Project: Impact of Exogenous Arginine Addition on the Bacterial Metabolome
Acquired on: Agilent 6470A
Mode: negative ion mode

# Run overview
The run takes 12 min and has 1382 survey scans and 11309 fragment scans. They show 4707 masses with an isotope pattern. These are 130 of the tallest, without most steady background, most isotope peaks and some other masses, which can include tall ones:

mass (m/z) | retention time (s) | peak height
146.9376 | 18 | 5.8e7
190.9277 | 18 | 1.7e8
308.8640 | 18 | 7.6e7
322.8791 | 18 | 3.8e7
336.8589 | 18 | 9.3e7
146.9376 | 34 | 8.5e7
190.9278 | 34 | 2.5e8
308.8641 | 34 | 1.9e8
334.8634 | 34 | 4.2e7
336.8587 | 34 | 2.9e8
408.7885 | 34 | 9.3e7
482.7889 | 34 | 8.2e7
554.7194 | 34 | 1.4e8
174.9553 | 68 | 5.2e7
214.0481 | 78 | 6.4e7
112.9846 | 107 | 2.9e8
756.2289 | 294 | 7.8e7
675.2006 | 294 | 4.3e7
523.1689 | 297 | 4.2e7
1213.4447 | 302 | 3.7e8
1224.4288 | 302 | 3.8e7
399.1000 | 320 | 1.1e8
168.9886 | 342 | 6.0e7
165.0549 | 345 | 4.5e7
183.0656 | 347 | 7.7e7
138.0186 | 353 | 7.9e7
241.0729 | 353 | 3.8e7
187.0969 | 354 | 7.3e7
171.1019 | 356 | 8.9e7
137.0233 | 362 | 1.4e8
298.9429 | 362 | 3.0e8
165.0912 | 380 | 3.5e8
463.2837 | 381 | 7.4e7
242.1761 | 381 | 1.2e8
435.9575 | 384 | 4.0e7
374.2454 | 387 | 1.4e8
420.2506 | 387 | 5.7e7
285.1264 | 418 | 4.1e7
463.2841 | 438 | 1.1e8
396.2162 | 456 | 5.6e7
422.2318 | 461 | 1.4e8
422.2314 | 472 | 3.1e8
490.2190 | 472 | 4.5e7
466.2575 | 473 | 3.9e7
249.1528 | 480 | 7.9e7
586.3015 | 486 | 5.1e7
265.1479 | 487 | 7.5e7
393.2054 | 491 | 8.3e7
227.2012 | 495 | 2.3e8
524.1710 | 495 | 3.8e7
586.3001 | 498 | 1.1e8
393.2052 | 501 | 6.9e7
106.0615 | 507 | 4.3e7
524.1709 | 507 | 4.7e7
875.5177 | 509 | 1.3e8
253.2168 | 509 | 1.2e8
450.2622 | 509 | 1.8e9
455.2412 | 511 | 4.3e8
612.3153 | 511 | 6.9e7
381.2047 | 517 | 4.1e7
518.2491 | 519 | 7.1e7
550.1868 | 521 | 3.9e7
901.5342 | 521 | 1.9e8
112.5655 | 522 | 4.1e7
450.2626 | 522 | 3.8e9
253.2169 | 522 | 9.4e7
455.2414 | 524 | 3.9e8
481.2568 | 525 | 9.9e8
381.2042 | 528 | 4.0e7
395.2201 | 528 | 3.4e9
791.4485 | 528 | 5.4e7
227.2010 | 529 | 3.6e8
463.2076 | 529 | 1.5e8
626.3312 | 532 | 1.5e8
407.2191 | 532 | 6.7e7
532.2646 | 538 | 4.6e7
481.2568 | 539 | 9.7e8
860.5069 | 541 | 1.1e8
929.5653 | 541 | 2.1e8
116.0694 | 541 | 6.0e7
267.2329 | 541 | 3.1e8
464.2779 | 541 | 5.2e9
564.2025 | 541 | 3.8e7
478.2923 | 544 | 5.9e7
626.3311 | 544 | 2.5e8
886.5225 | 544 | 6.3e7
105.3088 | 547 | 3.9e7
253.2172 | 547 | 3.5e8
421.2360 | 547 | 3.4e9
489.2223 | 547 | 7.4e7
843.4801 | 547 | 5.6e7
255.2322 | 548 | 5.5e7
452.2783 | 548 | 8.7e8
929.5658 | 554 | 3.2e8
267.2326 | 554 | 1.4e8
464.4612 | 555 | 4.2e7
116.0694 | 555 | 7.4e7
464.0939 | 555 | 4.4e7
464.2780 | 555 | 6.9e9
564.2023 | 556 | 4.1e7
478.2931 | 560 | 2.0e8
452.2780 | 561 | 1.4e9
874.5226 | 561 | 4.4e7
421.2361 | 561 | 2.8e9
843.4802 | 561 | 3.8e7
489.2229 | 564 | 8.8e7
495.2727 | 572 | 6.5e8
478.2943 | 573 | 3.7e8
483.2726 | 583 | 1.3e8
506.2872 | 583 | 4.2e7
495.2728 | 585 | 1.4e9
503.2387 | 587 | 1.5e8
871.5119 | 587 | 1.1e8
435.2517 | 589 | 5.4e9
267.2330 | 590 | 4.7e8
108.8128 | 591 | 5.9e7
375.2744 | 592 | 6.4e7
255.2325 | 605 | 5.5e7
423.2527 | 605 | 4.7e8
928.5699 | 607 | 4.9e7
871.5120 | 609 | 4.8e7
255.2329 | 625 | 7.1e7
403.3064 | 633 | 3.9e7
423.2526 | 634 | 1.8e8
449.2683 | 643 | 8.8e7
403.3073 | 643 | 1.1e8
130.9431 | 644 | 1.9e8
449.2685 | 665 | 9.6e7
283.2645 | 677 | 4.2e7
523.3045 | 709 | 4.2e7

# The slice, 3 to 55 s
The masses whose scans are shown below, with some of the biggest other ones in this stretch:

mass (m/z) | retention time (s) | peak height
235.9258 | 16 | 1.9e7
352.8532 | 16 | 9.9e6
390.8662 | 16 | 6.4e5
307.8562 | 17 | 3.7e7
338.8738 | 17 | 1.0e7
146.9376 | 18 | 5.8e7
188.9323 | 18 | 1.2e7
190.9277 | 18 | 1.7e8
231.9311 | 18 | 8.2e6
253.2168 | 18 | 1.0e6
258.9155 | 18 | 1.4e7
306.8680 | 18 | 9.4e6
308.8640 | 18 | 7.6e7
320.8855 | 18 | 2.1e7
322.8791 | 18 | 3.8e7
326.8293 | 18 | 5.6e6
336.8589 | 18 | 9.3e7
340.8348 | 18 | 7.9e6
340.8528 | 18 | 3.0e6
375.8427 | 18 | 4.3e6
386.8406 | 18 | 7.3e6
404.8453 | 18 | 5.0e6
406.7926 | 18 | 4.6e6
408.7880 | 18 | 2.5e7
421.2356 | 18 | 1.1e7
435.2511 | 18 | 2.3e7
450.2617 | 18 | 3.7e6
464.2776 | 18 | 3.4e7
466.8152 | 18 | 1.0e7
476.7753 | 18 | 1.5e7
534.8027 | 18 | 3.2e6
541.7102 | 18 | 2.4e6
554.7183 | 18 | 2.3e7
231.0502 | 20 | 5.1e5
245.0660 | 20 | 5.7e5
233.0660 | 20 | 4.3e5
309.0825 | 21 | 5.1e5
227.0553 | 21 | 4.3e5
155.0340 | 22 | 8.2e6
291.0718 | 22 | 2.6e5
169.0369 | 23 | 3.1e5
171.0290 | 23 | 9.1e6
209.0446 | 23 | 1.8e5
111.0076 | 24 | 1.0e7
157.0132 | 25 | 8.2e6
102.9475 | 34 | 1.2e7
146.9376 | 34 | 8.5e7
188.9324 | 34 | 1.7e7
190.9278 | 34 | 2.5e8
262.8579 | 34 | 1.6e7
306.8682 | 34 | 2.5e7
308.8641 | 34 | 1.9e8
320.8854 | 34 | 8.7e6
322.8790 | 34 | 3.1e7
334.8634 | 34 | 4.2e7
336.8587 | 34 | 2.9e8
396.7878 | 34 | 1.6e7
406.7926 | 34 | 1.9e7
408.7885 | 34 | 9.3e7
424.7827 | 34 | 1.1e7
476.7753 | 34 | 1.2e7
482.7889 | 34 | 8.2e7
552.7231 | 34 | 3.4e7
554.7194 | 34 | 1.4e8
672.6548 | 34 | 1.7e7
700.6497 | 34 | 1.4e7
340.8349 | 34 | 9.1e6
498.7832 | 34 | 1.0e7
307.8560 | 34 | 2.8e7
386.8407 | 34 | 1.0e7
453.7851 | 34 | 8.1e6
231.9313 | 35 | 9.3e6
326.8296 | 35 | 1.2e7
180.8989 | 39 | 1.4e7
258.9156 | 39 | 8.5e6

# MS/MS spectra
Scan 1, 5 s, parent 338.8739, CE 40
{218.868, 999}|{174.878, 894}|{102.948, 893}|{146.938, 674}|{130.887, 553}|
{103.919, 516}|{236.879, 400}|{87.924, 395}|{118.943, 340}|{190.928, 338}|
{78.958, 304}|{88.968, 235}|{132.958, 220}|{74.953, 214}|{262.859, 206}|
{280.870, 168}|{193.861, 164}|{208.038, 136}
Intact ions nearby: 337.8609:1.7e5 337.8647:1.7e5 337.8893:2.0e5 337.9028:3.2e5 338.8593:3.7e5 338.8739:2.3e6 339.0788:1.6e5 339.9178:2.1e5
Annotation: Reads as inorganic or metal-containing ion. Confidence 0.80.

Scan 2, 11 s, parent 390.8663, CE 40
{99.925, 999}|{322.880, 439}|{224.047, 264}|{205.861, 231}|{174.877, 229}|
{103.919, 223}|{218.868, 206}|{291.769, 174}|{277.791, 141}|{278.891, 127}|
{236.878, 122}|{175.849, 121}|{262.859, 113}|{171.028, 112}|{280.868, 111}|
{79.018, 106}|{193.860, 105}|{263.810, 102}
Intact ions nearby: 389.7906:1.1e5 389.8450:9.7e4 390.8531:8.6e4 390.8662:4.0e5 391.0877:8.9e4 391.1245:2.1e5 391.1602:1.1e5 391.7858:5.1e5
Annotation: Reads as inorganic or metal-containing ion. Confidence 0.80. The spectrum may be mixed.

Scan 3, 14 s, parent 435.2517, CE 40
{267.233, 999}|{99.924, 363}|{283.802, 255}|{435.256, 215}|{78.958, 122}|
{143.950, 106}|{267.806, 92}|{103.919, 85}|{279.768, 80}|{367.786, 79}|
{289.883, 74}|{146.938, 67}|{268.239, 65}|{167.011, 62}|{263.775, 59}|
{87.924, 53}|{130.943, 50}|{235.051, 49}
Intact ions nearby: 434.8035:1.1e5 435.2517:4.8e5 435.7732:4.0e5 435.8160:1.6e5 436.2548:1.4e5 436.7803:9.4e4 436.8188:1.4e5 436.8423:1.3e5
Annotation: Ion C21H40O7P-, likely [M-H]- of C21H41O7P; structure open. Confidence 0.95. Likely class: Glycerophospholipids.
Chance of each structure for C21H41O7P [M-H]-:
  CCCCCCCC=CCCCCCCCC(=O)OCC(O)COP(=O)(O)OC (in silico): 16%
  not listed: 84%

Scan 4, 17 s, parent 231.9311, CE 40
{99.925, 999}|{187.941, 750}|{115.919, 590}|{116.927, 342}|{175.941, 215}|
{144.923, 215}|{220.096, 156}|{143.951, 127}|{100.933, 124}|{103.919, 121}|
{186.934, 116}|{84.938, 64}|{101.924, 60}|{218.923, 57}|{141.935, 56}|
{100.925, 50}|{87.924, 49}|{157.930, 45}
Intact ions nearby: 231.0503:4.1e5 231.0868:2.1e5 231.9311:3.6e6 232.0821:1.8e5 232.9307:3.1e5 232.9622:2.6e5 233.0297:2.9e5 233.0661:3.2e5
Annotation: Reads as inorganic or metal-containing ion. Confidence 0.80.

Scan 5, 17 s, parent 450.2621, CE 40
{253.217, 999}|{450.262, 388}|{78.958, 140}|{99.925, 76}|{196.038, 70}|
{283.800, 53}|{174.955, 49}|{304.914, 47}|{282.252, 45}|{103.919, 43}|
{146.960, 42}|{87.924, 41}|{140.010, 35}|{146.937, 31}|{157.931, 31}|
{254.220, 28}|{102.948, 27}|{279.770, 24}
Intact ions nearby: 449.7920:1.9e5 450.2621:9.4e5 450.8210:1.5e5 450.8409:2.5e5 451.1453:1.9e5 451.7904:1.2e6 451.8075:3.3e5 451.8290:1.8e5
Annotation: [M-H]- of LPE 16:1, C21H42NO7P (rule-based lipid annotation). Double-bond position and branching are not determined.

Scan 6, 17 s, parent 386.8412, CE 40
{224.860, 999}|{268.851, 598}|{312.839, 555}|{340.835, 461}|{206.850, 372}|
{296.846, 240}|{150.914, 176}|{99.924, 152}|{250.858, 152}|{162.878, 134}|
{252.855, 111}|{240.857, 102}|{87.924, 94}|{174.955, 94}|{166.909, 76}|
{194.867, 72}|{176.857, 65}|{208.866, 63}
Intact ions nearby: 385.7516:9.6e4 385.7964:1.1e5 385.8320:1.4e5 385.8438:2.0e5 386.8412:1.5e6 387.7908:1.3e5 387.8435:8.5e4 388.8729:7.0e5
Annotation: Reads as inorganic or metal-containing ion. Confidence 0.80.

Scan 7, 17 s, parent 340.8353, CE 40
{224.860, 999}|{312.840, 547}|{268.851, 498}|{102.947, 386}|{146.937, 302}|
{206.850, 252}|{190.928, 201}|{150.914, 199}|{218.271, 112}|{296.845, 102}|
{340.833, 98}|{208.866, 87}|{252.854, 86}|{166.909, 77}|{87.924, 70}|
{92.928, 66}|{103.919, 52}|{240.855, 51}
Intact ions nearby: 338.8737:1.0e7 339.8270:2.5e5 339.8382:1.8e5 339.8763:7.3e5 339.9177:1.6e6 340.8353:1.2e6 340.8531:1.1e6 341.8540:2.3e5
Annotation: Reads as inorganic or metal-containing ion. Confidence 0.80. The spectrum may be mixed.

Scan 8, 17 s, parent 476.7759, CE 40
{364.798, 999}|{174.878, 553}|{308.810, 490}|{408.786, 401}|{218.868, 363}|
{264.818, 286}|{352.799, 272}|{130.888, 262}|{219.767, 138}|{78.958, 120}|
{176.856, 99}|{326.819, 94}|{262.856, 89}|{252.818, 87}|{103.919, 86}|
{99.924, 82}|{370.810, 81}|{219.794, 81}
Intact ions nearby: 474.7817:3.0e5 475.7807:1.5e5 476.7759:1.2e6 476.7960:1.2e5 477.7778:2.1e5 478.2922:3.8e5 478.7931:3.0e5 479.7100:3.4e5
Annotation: Reads as inorganic or metal-containing ion. Confidence 0.80.

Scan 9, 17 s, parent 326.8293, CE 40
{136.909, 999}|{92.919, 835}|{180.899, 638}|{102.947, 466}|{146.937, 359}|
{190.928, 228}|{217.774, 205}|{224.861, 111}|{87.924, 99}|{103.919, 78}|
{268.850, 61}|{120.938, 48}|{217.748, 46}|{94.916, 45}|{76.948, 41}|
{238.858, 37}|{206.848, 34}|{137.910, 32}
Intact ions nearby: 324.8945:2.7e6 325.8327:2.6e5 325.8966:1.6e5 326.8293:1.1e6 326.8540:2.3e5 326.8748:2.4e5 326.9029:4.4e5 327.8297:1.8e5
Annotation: Reads as inorganic or metal-containing ion. Confidence 0.80.

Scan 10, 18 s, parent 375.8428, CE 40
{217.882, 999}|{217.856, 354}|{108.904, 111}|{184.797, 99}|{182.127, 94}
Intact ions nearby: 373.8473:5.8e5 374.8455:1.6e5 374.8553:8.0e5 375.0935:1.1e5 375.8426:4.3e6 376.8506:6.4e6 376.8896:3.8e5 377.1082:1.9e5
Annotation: Reads as inorganic or metal-containing ion. Confidence 0.65.

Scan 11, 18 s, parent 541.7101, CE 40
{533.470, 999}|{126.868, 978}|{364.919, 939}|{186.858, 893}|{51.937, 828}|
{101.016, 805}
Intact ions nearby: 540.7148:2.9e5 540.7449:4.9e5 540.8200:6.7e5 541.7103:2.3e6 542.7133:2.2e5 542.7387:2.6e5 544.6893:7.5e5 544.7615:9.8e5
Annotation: Reads as inorganic or metal-containing ion. Confidence 0.65.

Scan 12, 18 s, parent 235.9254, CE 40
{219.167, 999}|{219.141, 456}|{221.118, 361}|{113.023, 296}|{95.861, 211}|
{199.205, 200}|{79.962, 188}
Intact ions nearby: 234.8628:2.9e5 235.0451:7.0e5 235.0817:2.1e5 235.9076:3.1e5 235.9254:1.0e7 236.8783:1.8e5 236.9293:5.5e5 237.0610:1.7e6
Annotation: Reads as inorganic or metal-containing ion. A better scan would help confirm this. Confidence 0.78.

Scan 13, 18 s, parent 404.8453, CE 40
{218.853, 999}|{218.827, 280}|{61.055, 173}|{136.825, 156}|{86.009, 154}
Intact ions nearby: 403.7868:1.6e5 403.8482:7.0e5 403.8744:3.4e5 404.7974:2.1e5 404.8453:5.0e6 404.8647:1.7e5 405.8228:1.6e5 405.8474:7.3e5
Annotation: Reads as inorganic or metal-containing ion. Confidence 0.65.

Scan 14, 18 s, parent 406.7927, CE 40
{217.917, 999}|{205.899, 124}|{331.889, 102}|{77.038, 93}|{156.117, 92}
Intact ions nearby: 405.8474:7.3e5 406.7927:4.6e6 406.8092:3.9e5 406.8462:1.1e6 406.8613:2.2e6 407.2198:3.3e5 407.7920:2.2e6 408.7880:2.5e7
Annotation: Reads as inorganic or metal-containing ion. Confidence 0.65.

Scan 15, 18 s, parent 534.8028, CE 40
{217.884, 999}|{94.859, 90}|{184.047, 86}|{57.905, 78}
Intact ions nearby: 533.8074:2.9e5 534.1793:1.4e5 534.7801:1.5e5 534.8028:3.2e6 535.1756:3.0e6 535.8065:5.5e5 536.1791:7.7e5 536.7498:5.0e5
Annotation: Reads as inorganic or metal-containing ion. Confidence 0.65. The spectrum may be mixed.

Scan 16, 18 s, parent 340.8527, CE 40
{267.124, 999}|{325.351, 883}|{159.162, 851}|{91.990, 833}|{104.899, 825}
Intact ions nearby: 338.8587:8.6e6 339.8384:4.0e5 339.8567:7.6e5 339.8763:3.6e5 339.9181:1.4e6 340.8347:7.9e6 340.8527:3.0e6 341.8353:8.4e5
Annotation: Reads as inorganic or metal-containing ion. A better scan would help confirm this. Confidence 0.78. The spectrum may be mixed.

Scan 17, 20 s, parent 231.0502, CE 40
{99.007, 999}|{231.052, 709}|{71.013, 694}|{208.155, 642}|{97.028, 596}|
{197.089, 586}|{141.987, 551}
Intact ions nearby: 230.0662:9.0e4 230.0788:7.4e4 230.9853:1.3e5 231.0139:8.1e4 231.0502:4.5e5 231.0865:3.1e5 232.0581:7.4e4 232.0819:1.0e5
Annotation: Losses from the precursor: C5H8O4 to 99.007. Tentative composition C9H11O7-. A better scan would help confirm this. Confidence 0.72. The spectrum may be mixed.

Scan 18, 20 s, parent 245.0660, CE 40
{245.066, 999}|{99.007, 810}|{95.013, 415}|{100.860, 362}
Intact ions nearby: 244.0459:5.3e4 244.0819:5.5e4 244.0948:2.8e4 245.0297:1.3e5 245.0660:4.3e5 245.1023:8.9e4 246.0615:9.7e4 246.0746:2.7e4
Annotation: Losses from the precursor: C6H10O4 to 99.007. Tentative composition C10H13O7-. This ion alone may not settle the call. Confidence 0.73.

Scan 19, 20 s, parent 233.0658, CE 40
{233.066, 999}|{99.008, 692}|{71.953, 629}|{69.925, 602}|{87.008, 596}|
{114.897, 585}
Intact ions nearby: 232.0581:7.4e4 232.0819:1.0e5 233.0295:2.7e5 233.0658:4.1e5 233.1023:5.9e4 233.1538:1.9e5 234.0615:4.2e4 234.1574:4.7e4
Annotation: Losses from the precursor: C6H10O4 to 87.008. Tentative composition C9H13O7-. The spectrum may be mixed.

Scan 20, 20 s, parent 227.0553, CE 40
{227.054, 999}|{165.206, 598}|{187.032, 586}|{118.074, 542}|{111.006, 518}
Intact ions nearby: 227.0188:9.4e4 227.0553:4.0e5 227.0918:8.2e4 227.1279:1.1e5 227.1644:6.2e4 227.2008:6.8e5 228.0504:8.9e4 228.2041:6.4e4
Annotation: Tentative composition C10H11O6-. A better scan would help confirm this. The spectrum may be mixed.

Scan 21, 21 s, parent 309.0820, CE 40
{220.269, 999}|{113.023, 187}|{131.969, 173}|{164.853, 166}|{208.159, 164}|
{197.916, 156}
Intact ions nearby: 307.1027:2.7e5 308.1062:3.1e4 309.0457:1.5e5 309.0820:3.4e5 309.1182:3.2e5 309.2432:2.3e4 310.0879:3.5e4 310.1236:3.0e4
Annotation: Tentative composition C11H17O10-. This ion alone may not settle the call. Some main peaks are unassigned, so the spectrum may be mixed. The spectrum may be mixed.

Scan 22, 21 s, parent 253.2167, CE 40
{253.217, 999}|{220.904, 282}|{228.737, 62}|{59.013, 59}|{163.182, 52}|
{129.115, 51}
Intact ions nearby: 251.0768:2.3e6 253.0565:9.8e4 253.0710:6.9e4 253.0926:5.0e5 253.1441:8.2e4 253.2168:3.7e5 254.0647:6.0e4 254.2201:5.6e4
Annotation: Tentative composition C16H29O2-. A better scan would help confirm this. The spectrum may be mixed.

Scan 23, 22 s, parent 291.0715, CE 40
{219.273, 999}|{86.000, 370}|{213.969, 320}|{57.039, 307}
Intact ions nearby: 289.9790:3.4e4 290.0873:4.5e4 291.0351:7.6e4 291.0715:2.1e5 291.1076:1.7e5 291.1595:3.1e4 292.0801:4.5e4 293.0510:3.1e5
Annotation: Tentative composition C11H15O9-. This ion alone may not settle the call. Some main peaks are unassigned, so the spectrum may be mixed. The spectrum may be mixed.

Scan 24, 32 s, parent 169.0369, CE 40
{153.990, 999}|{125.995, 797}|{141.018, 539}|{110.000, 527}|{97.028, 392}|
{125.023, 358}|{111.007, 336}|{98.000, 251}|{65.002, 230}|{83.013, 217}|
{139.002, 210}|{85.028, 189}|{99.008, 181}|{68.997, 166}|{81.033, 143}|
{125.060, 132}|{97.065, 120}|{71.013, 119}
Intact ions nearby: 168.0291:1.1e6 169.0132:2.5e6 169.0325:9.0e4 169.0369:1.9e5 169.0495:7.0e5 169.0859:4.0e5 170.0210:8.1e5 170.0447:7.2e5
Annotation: No confident formula. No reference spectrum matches. The spectrum may be mixed.

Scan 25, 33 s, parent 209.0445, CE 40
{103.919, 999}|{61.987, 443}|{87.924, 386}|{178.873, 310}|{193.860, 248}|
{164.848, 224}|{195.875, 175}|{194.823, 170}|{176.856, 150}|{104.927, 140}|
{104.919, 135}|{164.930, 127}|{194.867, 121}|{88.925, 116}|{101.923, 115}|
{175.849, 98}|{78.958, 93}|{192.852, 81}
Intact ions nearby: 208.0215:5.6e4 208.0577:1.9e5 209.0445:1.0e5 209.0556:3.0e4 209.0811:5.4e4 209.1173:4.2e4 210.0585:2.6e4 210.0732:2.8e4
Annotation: Reads as inorganic or metal-containing ion. Confidence 0.65. The spectrum may be mixed.

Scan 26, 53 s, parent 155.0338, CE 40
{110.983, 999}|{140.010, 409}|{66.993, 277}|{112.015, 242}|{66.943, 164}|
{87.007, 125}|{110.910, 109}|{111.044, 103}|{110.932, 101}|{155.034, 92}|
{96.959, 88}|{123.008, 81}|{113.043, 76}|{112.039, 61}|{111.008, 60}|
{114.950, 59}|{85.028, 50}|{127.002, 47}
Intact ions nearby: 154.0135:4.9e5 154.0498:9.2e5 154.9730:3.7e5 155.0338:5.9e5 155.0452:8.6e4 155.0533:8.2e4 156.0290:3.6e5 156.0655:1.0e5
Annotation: No confident formula. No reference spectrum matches. The spectrum may be mixed.

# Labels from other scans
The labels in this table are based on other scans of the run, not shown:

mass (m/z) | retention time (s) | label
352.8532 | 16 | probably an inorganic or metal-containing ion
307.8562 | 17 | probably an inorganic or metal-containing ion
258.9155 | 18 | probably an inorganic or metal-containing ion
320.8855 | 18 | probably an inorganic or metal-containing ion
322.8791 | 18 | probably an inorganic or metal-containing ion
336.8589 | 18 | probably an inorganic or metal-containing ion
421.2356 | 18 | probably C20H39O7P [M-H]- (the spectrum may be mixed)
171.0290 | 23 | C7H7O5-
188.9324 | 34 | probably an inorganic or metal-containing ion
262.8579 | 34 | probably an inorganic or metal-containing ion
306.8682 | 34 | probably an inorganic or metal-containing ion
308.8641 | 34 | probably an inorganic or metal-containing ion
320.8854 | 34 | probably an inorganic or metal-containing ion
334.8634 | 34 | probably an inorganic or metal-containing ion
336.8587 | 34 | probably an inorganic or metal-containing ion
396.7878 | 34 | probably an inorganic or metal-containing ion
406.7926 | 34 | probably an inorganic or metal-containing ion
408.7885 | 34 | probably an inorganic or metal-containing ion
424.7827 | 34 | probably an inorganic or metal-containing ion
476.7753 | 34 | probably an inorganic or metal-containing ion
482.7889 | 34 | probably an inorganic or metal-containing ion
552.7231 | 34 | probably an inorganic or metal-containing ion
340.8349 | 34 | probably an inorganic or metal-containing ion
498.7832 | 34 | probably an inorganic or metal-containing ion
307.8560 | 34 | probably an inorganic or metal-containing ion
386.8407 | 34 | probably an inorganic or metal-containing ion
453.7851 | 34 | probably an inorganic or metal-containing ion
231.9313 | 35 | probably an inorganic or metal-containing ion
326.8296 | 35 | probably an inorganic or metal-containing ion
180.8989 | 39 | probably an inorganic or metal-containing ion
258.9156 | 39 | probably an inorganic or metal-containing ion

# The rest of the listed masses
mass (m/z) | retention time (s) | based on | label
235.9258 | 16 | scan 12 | probably an inorganic or metal-containing ion
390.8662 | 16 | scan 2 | probably an inorganic or metal-containing ion
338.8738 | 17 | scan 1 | probably an inorganic or metal-containing ion
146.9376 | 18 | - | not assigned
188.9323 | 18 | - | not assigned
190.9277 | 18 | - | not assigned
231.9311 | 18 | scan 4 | probably an inorganic or metal-containing ion
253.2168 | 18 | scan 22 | tentatively C16H29O2- (the spectrum may be mixed)
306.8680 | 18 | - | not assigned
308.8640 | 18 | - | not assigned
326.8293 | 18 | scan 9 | probably an inorganic or metal-containing ion
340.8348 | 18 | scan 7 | probably an inorganic or metal-containing ion
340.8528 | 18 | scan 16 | probably an inorganic or metal-containing ion
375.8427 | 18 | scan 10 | probably an inorganic or metal-containing ion
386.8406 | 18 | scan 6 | probably an inorganic or metal-containing ion
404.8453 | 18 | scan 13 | probably an inorganic or metal-containing ion
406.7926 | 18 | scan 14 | probably an inorganic or metal-containing ion
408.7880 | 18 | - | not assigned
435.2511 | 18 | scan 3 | probably C21H41O7P [M-H]-
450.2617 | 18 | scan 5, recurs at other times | LPE 16:1, C21H42NO7P [M-H]- (perhaps background, or a peak's tail)
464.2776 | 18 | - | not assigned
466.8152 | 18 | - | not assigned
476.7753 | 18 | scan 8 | probably an inorganic or metal-containing ion
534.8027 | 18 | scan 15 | probably an inorganic or metal-containing ion
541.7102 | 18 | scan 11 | probably an inorganic or metal-containing ion
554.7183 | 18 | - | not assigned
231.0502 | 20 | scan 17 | tentatively C9H11O7- (the spectrum may be mixed)
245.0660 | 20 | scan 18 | tentatively C10H13O7-
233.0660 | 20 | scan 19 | tentatively C9H13O7- (the spectrum may be mixed)
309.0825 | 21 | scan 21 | tentatively C11H17O10- (the spectrum may be mixed)
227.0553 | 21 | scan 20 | tentatively C10H11O6- (the spectrum may be mixed)
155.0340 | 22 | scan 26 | not assigned
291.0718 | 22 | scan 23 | tentatively C11H15O9- (the spectrum may be mixed)
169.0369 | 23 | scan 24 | not assigned
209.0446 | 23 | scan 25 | probably an inorganic or metal-containing ion
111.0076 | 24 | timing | probably [M-H]- of the molecule that gives 171.0290 (C5H4O3)
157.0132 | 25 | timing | probably [M+HCOO]- of the molecule that gives 171.0290 (C5H4O3)
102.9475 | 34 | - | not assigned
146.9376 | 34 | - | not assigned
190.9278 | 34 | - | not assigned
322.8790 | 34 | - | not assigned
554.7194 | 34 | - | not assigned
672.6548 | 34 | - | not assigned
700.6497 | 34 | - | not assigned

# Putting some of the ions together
- At 23 s, 3 masses probably come from one molecule, C5H4O3: 171.0290 [M+CH3COO]-, 111.0076 [M-H]- and 157.0132 [M+HCOO]-.